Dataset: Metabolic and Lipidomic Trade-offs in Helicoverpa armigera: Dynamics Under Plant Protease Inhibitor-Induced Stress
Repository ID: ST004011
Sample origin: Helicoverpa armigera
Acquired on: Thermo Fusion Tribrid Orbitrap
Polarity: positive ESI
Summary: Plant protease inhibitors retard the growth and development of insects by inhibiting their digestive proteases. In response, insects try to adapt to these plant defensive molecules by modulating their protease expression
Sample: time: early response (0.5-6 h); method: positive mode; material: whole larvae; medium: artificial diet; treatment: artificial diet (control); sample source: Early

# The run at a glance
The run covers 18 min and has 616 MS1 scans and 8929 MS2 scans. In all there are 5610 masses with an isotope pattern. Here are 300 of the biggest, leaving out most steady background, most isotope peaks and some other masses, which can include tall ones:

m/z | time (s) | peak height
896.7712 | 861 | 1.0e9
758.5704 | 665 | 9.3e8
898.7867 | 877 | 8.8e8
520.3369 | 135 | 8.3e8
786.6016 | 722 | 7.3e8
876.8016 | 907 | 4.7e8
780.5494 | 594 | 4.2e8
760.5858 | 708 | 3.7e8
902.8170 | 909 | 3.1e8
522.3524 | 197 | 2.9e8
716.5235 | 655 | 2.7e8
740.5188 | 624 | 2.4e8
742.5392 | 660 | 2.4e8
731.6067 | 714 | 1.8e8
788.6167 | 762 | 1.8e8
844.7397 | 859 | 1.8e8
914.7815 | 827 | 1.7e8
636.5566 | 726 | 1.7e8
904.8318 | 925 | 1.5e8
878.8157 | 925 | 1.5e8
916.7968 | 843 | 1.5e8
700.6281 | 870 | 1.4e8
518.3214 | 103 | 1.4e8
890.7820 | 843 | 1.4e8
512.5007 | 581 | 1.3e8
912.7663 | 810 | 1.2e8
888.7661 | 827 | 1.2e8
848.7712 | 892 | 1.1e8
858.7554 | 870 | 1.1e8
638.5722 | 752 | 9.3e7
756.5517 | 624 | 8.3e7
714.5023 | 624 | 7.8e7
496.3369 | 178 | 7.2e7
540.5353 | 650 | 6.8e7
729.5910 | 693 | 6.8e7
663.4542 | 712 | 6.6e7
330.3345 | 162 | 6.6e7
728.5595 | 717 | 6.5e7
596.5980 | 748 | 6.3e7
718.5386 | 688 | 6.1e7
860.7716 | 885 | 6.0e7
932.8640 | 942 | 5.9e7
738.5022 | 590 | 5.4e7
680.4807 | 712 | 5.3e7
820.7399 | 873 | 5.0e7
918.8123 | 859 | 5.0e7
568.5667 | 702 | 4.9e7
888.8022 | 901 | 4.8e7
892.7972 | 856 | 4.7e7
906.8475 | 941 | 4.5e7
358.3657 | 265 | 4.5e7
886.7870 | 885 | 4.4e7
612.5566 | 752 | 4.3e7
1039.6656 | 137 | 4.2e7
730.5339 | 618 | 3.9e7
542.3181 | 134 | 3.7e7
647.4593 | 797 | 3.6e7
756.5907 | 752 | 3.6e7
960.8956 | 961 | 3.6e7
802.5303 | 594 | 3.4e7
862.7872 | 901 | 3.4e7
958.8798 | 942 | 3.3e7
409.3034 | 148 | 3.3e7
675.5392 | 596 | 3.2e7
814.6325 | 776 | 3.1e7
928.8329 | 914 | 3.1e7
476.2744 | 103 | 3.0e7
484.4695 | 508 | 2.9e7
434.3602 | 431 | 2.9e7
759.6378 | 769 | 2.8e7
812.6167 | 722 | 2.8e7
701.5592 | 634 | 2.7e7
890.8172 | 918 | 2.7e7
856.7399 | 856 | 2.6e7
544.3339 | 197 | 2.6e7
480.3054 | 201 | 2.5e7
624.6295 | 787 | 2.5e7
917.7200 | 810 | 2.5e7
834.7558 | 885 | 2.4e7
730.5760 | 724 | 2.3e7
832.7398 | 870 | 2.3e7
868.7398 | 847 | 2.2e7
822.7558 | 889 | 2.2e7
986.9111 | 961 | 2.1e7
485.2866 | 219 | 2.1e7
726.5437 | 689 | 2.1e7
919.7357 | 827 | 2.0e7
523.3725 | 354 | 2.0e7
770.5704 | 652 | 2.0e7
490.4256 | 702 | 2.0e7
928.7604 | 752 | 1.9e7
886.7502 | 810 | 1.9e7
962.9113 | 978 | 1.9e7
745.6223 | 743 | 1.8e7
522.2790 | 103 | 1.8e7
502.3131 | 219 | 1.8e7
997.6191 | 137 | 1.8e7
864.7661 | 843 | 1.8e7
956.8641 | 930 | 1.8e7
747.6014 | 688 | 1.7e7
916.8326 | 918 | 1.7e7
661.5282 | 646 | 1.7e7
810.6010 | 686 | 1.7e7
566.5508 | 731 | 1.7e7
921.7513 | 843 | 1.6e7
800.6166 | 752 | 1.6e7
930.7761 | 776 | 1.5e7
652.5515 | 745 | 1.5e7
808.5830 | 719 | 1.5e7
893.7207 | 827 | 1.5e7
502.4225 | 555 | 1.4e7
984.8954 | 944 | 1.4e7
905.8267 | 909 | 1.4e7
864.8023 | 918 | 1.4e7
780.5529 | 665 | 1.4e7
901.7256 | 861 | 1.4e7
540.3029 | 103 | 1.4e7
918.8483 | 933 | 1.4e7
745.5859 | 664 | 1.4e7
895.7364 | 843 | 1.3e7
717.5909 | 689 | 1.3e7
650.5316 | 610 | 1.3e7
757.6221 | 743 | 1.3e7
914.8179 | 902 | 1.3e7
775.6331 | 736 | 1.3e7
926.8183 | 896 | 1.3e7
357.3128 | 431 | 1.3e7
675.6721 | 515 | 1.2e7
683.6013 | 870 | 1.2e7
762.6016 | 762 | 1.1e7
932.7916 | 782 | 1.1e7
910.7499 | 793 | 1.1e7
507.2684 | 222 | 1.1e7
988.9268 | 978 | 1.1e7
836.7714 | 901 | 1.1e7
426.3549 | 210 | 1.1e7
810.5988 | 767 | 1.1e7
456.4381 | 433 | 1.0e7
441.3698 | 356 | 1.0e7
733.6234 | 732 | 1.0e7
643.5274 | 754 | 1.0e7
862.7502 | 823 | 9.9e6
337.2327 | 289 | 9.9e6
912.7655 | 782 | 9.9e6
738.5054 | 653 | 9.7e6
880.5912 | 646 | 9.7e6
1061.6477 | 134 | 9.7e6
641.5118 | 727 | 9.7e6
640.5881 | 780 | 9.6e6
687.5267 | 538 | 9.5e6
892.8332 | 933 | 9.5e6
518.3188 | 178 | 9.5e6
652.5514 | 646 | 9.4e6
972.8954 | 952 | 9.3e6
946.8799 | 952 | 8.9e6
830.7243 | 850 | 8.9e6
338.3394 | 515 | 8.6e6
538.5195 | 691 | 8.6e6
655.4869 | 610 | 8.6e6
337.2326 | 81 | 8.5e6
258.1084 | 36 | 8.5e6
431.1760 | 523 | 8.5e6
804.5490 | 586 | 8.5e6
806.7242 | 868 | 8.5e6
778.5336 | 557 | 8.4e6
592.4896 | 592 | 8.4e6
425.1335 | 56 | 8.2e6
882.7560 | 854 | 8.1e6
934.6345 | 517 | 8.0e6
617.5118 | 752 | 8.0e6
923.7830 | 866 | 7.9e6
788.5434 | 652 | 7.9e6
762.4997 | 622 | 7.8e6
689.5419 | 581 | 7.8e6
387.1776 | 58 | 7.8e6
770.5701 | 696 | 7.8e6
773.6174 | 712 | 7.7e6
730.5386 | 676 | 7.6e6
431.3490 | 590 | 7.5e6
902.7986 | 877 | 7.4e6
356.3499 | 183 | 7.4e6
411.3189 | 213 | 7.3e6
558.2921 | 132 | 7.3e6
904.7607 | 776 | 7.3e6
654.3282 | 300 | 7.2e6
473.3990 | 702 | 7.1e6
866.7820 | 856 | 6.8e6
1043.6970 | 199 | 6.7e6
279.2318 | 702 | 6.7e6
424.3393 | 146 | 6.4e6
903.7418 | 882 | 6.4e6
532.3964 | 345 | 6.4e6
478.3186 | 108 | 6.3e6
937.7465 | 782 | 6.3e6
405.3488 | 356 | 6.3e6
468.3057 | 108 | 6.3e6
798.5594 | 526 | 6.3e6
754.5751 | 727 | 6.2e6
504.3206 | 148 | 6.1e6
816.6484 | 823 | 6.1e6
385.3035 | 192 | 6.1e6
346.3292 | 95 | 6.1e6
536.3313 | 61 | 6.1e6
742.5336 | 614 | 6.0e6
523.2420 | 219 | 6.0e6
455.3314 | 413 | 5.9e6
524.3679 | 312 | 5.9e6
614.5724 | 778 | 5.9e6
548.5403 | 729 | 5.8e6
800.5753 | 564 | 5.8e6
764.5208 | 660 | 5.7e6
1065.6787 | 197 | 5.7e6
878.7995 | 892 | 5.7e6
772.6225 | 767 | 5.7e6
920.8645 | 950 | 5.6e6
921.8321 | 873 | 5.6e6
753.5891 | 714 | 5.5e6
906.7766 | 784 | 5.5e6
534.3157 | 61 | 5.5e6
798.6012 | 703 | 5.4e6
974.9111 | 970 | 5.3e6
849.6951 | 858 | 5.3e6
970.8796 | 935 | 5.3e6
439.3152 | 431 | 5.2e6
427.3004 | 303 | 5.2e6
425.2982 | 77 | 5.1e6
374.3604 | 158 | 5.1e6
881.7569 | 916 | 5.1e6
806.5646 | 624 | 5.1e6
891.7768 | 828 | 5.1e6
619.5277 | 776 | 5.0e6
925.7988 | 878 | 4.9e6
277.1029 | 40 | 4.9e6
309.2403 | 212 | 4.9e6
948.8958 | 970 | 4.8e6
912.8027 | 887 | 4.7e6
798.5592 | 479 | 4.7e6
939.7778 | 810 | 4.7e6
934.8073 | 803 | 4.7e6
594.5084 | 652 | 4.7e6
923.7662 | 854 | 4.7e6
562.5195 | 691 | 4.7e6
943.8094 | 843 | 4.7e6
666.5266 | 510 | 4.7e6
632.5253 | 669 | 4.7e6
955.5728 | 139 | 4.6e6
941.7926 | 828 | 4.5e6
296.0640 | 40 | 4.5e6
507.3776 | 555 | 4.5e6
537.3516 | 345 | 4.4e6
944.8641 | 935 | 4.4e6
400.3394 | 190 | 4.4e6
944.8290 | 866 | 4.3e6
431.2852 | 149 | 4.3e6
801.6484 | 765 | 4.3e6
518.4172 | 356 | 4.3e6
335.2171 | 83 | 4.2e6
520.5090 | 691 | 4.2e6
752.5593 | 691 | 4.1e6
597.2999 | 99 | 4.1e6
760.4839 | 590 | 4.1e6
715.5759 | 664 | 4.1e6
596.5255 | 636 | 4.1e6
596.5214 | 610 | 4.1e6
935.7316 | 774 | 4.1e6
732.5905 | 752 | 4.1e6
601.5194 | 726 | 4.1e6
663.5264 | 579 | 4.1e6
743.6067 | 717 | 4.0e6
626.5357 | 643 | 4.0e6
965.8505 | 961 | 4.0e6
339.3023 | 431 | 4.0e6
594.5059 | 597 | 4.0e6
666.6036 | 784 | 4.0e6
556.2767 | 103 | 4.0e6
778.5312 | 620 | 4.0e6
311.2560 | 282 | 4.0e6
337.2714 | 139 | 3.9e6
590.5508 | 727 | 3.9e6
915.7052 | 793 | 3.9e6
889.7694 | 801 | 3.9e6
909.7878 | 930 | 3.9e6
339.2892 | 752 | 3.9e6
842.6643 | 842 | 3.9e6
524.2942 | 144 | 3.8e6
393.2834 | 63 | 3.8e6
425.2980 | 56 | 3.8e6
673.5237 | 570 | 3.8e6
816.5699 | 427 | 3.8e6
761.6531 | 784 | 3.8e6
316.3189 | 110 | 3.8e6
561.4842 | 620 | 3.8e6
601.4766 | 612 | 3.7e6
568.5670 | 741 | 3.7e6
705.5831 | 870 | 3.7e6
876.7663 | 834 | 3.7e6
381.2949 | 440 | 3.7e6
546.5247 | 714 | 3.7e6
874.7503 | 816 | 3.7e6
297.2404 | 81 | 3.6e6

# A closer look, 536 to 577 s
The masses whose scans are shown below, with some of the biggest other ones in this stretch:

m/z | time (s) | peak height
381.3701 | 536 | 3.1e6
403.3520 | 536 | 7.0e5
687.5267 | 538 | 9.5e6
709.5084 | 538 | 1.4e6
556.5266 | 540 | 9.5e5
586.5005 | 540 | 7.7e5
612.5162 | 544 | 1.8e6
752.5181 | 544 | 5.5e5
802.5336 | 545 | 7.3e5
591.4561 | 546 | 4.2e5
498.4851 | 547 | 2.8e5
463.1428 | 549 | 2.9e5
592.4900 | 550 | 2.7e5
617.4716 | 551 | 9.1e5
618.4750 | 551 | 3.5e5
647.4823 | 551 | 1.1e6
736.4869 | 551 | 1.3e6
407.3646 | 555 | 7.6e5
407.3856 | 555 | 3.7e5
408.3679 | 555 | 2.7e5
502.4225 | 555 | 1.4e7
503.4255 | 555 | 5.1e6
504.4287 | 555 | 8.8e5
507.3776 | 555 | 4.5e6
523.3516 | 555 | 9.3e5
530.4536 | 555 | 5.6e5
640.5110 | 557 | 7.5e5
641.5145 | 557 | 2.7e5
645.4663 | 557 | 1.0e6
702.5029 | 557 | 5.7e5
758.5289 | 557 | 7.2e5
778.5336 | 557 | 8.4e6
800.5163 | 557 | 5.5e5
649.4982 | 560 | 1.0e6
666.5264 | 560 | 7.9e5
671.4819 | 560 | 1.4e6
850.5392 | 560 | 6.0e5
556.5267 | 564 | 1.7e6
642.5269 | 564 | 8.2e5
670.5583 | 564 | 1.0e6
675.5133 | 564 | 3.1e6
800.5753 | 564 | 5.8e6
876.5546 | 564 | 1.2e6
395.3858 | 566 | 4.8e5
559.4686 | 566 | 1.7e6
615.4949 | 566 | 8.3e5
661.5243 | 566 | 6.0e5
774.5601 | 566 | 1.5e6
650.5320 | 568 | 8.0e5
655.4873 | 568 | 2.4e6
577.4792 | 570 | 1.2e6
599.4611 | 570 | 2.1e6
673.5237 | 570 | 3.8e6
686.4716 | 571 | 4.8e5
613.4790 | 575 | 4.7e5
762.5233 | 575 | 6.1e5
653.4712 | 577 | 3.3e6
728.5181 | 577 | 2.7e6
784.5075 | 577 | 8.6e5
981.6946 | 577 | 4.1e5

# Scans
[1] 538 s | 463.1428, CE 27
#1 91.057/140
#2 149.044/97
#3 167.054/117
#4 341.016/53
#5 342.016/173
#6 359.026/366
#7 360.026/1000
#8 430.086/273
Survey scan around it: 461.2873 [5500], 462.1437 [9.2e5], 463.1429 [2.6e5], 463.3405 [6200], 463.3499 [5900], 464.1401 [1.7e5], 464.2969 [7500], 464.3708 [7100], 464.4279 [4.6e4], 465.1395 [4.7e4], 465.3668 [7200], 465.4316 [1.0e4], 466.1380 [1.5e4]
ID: Reads as siloxane background ion. This scan alone may not settle the call. Confidence 0.93.

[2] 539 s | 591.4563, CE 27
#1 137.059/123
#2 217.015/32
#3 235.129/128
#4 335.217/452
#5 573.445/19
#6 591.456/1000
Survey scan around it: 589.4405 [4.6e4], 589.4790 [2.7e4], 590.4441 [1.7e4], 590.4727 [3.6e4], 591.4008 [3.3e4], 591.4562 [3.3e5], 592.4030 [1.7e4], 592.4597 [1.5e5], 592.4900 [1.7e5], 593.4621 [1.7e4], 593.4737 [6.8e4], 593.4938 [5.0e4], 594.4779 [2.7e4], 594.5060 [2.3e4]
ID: Ion C34H64NaO6+, likely [M+Na]+ of C34H64O6; structure open. Confidence 0.84. Class: Fatty Acyls. Another ion of the same compound would help confirm this.
Assigned peaks: 137.059 C8H9O2+; 235.129 C12H20NaO3+; 335.217 C18H32NaO4+; 573.445 C34H62NaO5+ (loss of H2O); 591.456 C34H64NaO6+ (precursor)

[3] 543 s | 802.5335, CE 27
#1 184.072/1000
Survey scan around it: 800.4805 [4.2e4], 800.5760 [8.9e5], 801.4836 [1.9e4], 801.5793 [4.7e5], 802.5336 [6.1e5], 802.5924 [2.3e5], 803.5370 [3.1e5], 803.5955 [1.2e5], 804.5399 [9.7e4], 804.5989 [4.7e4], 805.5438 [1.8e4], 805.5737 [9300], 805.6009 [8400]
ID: Ion formula C46H77NO8P+; adduct and structure open. Confidence 0.92. Class: Glycerophospholipids. This scan alone may not settle the call.
Assigned peaks: 184.072 C5H15NO4P+

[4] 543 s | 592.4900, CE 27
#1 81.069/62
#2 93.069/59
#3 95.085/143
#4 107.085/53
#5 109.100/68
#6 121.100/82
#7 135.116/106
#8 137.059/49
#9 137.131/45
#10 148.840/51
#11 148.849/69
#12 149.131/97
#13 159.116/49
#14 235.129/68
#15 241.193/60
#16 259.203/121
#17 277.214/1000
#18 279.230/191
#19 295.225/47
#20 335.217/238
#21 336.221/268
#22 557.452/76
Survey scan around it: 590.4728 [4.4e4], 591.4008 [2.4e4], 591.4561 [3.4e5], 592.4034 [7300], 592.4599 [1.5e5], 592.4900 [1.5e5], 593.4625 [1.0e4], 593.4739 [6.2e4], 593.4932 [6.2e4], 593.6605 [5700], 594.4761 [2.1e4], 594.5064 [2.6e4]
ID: Ion C36H66NO5+, likely [M+NH4]+ of C36H62O5; structure open. Confidence 0.81. The spectrum may be mixed.
Assigned peaks: 81.069 C6H9+; 93.069 C7H9+; 95.085 C7H11+; 107.085 C8H11+; 109.100 C8H13+; 121.100 C9H13+; 135.116 C10H15+; 137.059 C8H9O2+; 137.131 C10H17+; 149.131 C11H17+; 159.116 C12H15+; 241.193 C18H25+; 259.203 C18H27O+; 277.214 C18H29O2+; 279.230 C18H31O2+; 295.225 C18H31O3+; 335.217 C20H31O4+; 557.452 C36H61O4+ (loss of H2O + NH3)

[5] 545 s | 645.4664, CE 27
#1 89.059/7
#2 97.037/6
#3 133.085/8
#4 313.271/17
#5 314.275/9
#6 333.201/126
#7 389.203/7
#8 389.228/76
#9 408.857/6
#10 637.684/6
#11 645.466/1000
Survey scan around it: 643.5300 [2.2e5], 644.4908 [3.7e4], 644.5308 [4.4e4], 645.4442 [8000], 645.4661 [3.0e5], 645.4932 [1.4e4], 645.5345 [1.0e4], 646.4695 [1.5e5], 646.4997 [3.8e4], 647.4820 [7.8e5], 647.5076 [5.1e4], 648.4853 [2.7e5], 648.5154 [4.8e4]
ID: Ion formula probably C37H66NaO7+. Confidence 0.56.
Assigned peaks: 313.271 C19H37O3+; 389.228 C21H34NaO5+; 645.466 C37H66NaO7+ (precursor)

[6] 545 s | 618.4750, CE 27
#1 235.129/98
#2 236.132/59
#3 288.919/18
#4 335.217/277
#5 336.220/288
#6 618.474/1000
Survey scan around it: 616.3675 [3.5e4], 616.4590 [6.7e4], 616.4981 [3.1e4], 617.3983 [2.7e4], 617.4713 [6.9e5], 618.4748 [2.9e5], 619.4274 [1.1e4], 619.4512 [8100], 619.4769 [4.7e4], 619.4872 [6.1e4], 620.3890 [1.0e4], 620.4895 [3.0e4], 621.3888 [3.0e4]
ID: Ion C36H66NaO6+, likely [M+Na]+ of C36H66O6; structure open. The selected precursor is its M+1 isotope peak. Confidence 0.72.

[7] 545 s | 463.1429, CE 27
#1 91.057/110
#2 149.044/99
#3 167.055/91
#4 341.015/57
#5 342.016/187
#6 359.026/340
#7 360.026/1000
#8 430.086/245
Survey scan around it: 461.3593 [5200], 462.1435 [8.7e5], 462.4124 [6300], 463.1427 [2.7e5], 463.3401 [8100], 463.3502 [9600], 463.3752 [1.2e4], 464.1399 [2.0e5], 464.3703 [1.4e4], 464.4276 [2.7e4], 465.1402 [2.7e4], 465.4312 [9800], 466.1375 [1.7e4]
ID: Reads as siloxane background ion. This scan alone may not settle the call. Confidence 0.93.

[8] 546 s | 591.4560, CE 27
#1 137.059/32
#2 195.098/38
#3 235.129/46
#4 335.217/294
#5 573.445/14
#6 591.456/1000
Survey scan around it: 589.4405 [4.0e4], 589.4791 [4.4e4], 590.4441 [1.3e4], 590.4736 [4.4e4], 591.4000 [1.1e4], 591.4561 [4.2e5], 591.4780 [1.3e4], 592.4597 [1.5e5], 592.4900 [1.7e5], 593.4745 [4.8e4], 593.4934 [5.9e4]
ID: Ion C34H64NaO6+, likely [M+Na]+ of C34H64O6; structure open. Confidence 0.85. Class: Fatty Acyls. Another ion of the same compound would help confirm this.
Assigned peaks: 137.059 C8H9O2+; 195.098 C9H16NaO3+; 235.129 C12H20NaO3+; 335.217 C18H32NaO4+; 573.445 C34H62NaO5+ (loss of H2O); 591.456 C34H64NaO6+ (precursor)

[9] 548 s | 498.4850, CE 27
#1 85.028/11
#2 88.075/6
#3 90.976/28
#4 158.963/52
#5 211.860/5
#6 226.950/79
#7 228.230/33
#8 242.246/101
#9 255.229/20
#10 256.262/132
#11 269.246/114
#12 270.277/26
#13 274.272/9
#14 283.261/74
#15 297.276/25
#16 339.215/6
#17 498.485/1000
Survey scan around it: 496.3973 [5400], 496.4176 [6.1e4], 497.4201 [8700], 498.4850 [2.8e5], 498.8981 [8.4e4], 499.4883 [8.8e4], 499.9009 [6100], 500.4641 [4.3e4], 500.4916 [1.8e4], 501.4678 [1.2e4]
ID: Ion formula probably C31H64NO3+. Confidence 0.62.
Assigned peaks: 85.028 C4H5O2+; 88.075 C4H10NO+; 228.230 C14H30NO+; 242.246 C15H32NO+; 255.229 C16H31O2+; 256.262 C16H34NO+; 269.246 C17H33O2+; 270.277 C17H36NO+; 274.272 C16H36NO2+; 283.261 C18H35O2+; 297.276 C19H37O2+; 498.485 C31H64NO3+ (precursor)

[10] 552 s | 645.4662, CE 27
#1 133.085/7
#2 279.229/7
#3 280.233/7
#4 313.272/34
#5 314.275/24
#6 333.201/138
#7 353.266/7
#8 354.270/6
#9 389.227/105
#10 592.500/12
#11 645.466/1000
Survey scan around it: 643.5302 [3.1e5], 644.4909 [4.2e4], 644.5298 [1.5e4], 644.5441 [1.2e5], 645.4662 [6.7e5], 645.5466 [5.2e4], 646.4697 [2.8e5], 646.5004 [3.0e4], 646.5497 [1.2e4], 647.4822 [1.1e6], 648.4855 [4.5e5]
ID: Ion formula probably C37H66NaO7+. Confidence 0.56.
Assigned peaks: 313.272 C19H37O3+; 389.227 C21H34NaO5+; 645.466 C37H66NaO7+ (precursor)

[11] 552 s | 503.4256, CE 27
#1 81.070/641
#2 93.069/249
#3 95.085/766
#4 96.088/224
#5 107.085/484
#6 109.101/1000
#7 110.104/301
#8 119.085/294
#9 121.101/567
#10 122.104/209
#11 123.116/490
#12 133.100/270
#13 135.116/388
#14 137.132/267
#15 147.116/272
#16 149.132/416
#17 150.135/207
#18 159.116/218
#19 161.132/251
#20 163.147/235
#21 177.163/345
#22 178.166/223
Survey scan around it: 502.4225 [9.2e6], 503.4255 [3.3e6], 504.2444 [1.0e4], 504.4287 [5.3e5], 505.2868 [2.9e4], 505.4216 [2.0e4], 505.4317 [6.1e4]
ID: Ion C32H56NO3+, likely [M+NH4]+ of C32H52O3; structure open. The selected precursor is its M+1 isotope peak. Confidence 0.81.

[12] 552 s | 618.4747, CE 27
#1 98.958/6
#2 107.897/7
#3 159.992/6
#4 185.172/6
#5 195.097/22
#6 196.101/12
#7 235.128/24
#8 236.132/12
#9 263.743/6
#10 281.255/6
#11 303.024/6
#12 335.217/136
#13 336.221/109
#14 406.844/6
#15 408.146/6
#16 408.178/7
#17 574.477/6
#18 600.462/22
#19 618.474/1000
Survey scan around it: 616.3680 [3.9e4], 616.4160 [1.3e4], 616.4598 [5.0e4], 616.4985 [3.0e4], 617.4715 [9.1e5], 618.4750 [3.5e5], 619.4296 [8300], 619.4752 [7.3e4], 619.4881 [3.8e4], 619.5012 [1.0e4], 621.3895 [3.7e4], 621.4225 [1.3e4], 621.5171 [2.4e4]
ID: Ion C36H66NaO6+, likely [M+Na]+ of C36H66O6; structure open. The selected precursor is its M+1 isotope peak. Confidence 0.84.

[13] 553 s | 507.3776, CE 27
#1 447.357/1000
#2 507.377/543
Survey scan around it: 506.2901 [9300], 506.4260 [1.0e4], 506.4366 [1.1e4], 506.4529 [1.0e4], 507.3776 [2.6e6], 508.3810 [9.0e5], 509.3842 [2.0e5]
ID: Ion C32H52NaO3+, likely [M+Na]+ of C32H52O3; structure open. Confidence 0.82. Class: Prenol lipids.
Assigned peaks: 447.357 C30H48NaO+ (loss of C2H4O2); 507.377 C32H52NaO3+ (precursor)

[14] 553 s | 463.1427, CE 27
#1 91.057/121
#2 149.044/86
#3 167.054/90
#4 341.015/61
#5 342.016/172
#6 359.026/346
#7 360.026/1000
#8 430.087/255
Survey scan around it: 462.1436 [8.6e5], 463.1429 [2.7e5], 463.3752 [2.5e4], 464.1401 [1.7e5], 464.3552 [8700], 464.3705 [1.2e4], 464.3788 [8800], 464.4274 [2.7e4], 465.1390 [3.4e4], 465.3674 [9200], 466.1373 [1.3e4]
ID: Reads as siloxane background ion. This scan alone may not settle the call. Confidence 0.93.

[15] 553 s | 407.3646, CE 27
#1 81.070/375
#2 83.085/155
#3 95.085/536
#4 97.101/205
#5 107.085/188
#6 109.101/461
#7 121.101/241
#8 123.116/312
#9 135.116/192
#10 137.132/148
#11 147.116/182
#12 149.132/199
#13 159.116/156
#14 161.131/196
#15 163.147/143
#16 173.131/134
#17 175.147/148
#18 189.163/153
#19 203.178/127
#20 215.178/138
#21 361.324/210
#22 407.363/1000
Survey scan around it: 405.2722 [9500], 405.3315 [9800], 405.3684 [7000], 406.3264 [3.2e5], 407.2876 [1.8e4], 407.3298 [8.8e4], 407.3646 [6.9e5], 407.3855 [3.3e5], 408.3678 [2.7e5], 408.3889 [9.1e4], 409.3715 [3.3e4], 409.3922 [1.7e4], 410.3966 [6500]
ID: Ion formula C30H47+; adduct and structure open. Confidence 0.97.
Assigned peaks: 81.070 C6H9+; 83.085 C6H11+; 95.085 C7H11+; 97.101 C7H13+; 107.085 C8H11+; 109.101 C8H13+; 121.101 C9H13+; 123.116 C9H15+; 135.116 C10H15+; 137.132 C10H17+; 147.116 C11H15+; 149.132 C11H17+; 159.116 C12H15+; 161.131 C12H17+; 163.147 C12H19+; 173.131 C13H17+; 175.147 C13H19+; 189.163 C14H21+; 203.178 C15H23+; 215.178 C16H23+; 407.363 C30H47+ (precursor)

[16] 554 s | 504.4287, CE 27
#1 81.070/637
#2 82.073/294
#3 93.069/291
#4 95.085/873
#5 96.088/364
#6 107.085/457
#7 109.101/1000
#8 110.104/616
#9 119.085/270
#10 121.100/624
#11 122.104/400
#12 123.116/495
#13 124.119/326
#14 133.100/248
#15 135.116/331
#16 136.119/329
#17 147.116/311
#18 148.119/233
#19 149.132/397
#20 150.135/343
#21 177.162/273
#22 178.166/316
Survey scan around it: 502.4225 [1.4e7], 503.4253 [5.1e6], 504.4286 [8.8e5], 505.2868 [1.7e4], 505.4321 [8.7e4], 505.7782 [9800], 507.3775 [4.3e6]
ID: Fragments with one fitting formula: 149.132 C11H17+, 147.116 C11H15+, 135.116 C10H15+, 133.100 C10H13+, 123.116 C9H15+, 121.100 C9H13+, 119.085 C9H11+, 109.101 C8H13+, 107.085 C8H11+, 95.085 C7H11+, 93.069 C7H9+, 81.070 C6H9+. No confident formula. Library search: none.

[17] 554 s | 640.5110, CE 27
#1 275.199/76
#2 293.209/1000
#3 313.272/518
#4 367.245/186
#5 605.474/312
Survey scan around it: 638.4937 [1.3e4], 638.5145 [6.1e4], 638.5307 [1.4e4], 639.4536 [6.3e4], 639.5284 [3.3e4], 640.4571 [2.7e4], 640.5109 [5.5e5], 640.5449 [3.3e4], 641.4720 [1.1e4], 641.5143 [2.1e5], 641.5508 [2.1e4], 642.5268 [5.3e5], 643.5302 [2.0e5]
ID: Ion C37H70NO7+, likely [M+NH4]+ of C37H66O7; structure open. Confidence 0.96. Class: Glycerolipids.
Assigned peaks: 275.199 C18H27O2+; 293.209 C18H29O3+; 313.272 C19H37O3+; 367.245 C21H35O5+; 605.474 C37H65O6+ (loss of H2O + NH3)

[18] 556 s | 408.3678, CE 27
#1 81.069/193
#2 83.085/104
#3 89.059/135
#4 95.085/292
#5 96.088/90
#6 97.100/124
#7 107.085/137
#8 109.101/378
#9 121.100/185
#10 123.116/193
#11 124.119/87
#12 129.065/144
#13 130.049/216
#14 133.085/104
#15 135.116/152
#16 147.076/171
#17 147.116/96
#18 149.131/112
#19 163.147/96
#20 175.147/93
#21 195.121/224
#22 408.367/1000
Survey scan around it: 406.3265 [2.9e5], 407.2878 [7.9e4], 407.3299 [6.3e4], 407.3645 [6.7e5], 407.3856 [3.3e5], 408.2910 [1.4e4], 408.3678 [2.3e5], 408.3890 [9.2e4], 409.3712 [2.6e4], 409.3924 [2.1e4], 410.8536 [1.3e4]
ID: Ion formula probably C30H47+. The selected precursor is its M+1 isotope peak. Confidence 0.88.

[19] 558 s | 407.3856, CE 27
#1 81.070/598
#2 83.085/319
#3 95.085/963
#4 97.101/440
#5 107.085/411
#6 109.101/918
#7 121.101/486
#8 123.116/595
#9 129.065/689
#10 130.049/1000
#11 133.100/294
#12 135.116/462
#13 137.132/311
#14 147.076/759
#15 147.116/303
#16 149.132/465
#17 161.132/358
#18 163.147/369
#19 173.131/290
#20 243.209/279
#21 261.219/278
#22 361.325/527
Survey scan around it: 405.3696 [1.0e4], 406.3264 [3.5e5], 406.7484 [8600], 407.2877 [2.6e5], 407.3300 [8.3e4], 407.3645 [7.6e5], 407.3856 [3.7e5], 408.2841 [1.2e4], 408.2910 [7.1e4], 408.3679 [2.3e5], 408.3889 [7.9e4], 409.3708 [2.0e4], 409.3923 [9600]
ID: Fragments with one fitting formula: 163.147 C12H19+, 161.132 C12H17+, 149.132 C11H17+, 147.116 C11H15+, 137.132 C10H17+, 135.116 C10H15+, 133.100 C10H13+, 130.049 C5H8NO3+, 123.116 C9H15+, 121.101 C9H13+, 109.101 C8H13+, 107.085 C8H11+, 97.101 C7H13+, 95.085 C7H11+, 83.085 C6H11+, 81.070 C6H9+. No confident formula. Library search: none. The spectrum may be mixed.

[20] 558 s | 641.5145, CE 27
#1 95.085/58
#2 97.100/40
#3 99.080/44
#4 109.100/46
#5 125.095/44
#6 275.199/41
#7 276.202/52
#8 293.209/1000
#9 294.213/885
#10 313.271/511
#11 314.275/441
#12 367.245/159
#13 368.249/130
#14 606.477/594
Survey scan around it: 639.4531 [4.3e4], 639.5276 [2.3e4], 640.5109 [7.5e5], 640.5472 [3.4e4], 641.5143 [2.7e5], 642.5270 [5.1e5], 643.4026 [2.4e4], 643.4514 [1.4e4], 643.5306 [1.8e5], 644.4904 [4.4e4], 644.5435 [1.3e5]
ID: Precursor loses H2O + NH3 to 606.477. Fragments with one fitting formula: 95.085 C7H11+. No confident formula. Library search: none.

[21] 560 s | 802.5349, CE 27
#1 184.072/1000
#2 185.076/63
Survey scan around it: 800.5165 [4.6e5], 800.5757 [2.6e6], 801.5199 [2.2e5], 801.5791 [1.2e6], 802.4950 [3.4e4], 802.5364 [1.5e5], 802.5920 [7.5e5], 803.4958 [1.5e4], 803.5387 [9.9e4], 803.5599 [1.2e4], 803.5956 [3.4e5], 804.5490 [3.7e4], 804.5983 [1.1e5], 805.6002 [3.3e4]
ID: Ion formula C46H77NO8P+; adduct and structure open. Confidence 0.92. Class: Glycerophospholipids. This scan alone may not settle the call. The spectrum may be mixed.
Assigned peaks: 184.072 C5H15NO4P+

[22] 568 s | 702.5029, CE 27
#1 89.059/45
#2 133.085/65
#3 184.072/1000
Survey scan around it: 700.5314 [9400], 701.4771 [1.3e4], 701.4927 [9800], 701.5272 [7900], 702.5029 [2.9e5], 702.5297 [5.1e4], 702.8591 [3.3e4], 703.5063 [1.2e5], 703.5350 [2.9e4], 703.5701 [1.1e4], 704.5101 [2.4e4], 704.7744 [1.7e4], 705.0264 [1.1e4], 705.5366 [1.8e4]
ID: PC 30:2, C38H72NO8P, [M+H]+; phosphatidylcholine by its class-specific fragments.
Assigned peaks: 184.072 C5H15NO4P+

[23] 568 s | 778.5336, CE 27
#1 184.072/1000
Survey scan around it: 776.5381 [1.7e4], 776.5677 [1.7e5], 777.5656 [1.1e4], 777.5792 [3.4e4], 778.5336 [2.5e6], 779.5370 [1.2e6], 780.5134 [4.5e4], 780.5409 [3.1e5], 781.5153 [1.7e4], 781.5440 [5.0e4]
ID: Ion C44H77NO8P+, likely [M+H]+ of C44H76NO8P; structure open. Confidence 0.97. Class: Glycerophospholipids.
Assigned peaks: 184.072 C5H15NO4P+

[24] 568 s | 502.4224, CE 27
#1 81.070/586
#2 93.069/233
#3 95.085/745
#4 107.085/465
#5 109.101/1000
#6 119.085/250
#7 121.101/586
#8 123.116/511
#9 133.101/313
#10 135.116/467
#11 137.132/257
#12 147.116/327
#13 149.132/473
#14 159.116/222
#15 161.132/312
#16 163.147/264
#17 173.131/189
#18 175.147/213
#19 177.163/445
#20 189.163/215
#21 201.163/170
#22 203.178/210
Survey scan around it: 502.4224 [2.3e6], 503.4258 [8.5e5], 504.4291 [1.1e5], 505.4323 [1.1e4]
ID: This mass peaks at the same time as that of scan 13, and together they fit one molecule, C32H52O3, as [M+Na]+ there and [M+NH4]+ here. The ion is then C32H56NO3+.
Assigned peaks: 81.070 C6H9+; 93.069 C7H9+; 95.085 C7H11+; 107.085 C8H11+; 109.101 C8H13+; 119.085 C9H11+; 121.101 C9H13+; 123.116 C9H15+; 133.101 C10H13+; 135.116 C10H15+; 137.132 C10H17+; 147.116 C11H15+; 149.132 C11H17+; 159.116 C12H15+; 161.132 C12H17+; 163.147 C12H19+; 173.131 C13H17+; 175.147 C13H19+; 177.163 C13H21+; 189.163 C14H21+; 201.163 C15H21+; 203.178 C15H23+

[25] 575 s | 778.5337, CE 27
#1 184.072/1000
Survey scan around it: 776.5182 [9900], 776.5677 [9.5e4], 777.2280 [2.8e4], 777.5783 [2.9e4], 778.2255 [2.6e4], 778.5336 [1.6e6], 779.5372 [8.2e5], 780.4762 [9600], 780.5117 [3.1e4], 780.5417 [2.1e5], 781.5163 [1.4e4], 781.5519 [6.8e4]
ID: Ion C44H77NO8P+, likely [M+H]+ of C44H76NO8P; structure open. Confidence 0.97. Class: Glycerophospholipids.
Assigned peaks: 184.072 C5H15NO4P+

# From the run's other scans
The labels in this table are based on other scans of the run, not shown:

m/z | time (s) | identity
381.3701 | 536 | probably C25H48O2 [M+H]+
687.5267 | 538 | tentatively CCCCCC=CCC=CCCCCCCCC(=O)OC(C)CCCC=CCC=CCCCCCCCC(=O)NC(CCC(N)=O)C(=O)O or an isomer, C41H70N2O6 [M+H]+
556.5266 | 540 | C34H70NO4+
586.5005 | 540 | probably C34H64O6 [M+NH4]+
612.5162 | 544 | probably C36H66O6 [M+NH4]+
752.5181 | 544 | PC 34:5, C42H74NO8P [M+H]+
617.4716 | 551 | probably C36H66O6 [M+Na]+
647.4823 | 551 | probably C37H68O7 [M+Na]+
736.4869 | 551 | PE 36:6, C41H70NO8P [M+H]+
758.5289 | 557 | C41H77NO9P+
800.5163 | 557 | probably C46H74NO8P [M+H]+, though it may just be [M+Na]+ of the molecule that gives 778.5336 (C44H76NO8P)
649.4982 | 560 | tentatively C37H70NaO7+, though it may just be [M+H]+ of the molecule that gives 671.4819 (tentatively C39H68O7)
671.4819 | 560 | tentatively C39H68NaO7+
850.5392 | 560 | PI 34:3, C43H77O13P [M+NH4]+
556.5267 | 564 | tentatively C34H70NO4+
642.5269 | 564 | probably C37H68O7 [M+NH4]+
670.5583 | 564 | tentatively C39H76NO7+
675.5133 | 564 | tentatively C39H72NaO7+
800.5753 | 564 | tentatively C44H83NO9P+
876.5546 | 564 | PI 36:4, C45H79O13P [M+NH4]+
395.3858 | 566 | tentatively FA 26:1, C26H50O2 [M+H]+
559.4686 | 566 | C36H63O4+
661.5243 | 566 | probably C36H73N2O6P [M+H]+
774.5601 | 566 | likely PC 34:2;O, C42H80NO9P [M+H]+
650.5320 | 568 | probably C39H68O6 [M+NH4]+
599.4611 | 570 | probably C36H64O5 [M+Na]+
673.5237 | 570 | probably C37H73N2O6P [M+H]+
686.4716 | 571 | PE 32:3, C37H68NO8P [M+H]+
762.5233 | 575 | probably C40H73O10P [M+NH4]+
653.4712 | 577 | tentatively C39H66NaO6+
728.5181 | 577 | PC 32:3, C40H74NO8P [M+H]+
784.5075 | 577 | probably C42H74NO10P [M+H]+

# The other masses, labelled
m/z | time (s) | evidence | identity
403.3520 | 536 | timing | probably [M+Na]+ of the molecule that gives 381.3701 (C25H48O2)
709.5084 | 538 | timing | probably [M+Na]+ of the molecule that gives 687.5267 (C41H70N2O6)
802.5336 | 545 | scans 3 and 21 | probably C46H77NO8P+
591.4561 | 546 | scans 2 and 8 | probably C34H64O6 [M+Na]+
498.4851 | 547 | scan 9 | tentatively C31H64NO3+
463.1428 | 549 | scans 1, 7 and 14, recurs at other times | probably a siloxane background ion (perhaps background, or a peak's tail)
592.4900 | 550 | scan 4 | probably C36H62O5 [M+NH4]+ (the spectrum may be mixed)
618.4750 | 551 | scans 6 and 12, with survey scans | probably an isotope peak of 617.4716
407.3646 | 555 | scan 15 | C30H47+
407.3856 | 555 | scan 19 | no label
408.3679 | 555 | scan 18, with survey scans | probably an isotope peak of 407.3646
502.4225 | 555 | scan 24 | probably C32H52O3 [M+NH4]+
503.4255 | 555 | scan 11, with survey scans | probably an isotope peak of 502.4225
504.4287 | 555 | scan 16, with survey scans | probably an isotope peak of 502.4225
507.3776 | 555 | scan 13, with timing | probably [M+Na]+ of the molecule that gives 502.4225 (C32H52O3)
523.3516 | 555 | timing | probably [M+K]+ of the molecule that gives 502.4225 (C32H52O3)
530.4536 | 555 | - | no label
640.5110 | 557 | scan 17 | probably C37H66O7 [M+NH4]+
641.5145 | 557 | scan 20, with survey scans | probably an isotope peak of 640.5110
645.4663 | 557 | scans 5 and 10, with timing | probably [M+Na]+ of the molecule that gives 640.5110 (C37H66O7)
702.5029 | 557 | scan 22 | PC 30:2, C38H72NO8P [M+H]+
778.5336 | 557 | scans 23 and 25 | probably C44H76NO8P [M+H]+
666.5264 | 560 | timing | probably [M+NH4]+ of the molecule that gives 671.4819 (tentatively C39H68O7)
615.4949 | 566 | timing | probably [M+H-H2O]+ of the molecule that gives 650.5320 (C39H68O6)
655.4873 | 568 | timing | probably [M+Na]+ of the molecule that gives 650.5320 (C39H68O6)
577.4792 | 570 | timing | probably [M+H]+ of the molecule that gives 599.4611 (C36H64O5)
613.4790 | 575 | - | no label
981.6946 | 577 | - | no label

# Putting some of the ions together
- At 536 s, 2 masses probably come from one molecule, C25H48O2: 381.3701 [M+H]+ and 403.3520 [M+Na]+.
- At 538 s, 2 masses probably come from one molecule, tentatively CCCCCC=CCC=CCCCCCCCC(=O)OC(C)CCCC=CCC=CCCCCCCCC(=O)NC(CCC(N)=O)C(=O)O or an isomer (C41H70N2O6): 687.5267 [M+H]+ and 709.5084 [M+Na]+.
- At 555 s, 3 masses probably come from one molecule, C32H52O3: 502.4225 [M+NH4]+, 507.3776 [M+Na]+ and 523.3516 [M+K]+.
- At 557 s, 2 masses probably come from one molecule, C37H66O7: 640.5110 [M+NH4]+ and 645.4663 [M+Na]+.
- At 560 s, 2 masses probably come from one molecule, C39H68O7: 671.4819 [M+Na]+ and 666.5264 [M+NH4]+.
- At 568 s, 3 masses probably come from one molecule, C39H68O6: 650.5320 [M+NH4]+, 655.4873 [M+Na]+ and 615.4949 [M+H-H2O]+.
- At 570 s, 2 masses probably come from one molecule, C36H64O5: 599.4611 [M+Na]+ and 577.4792 [M+H]+.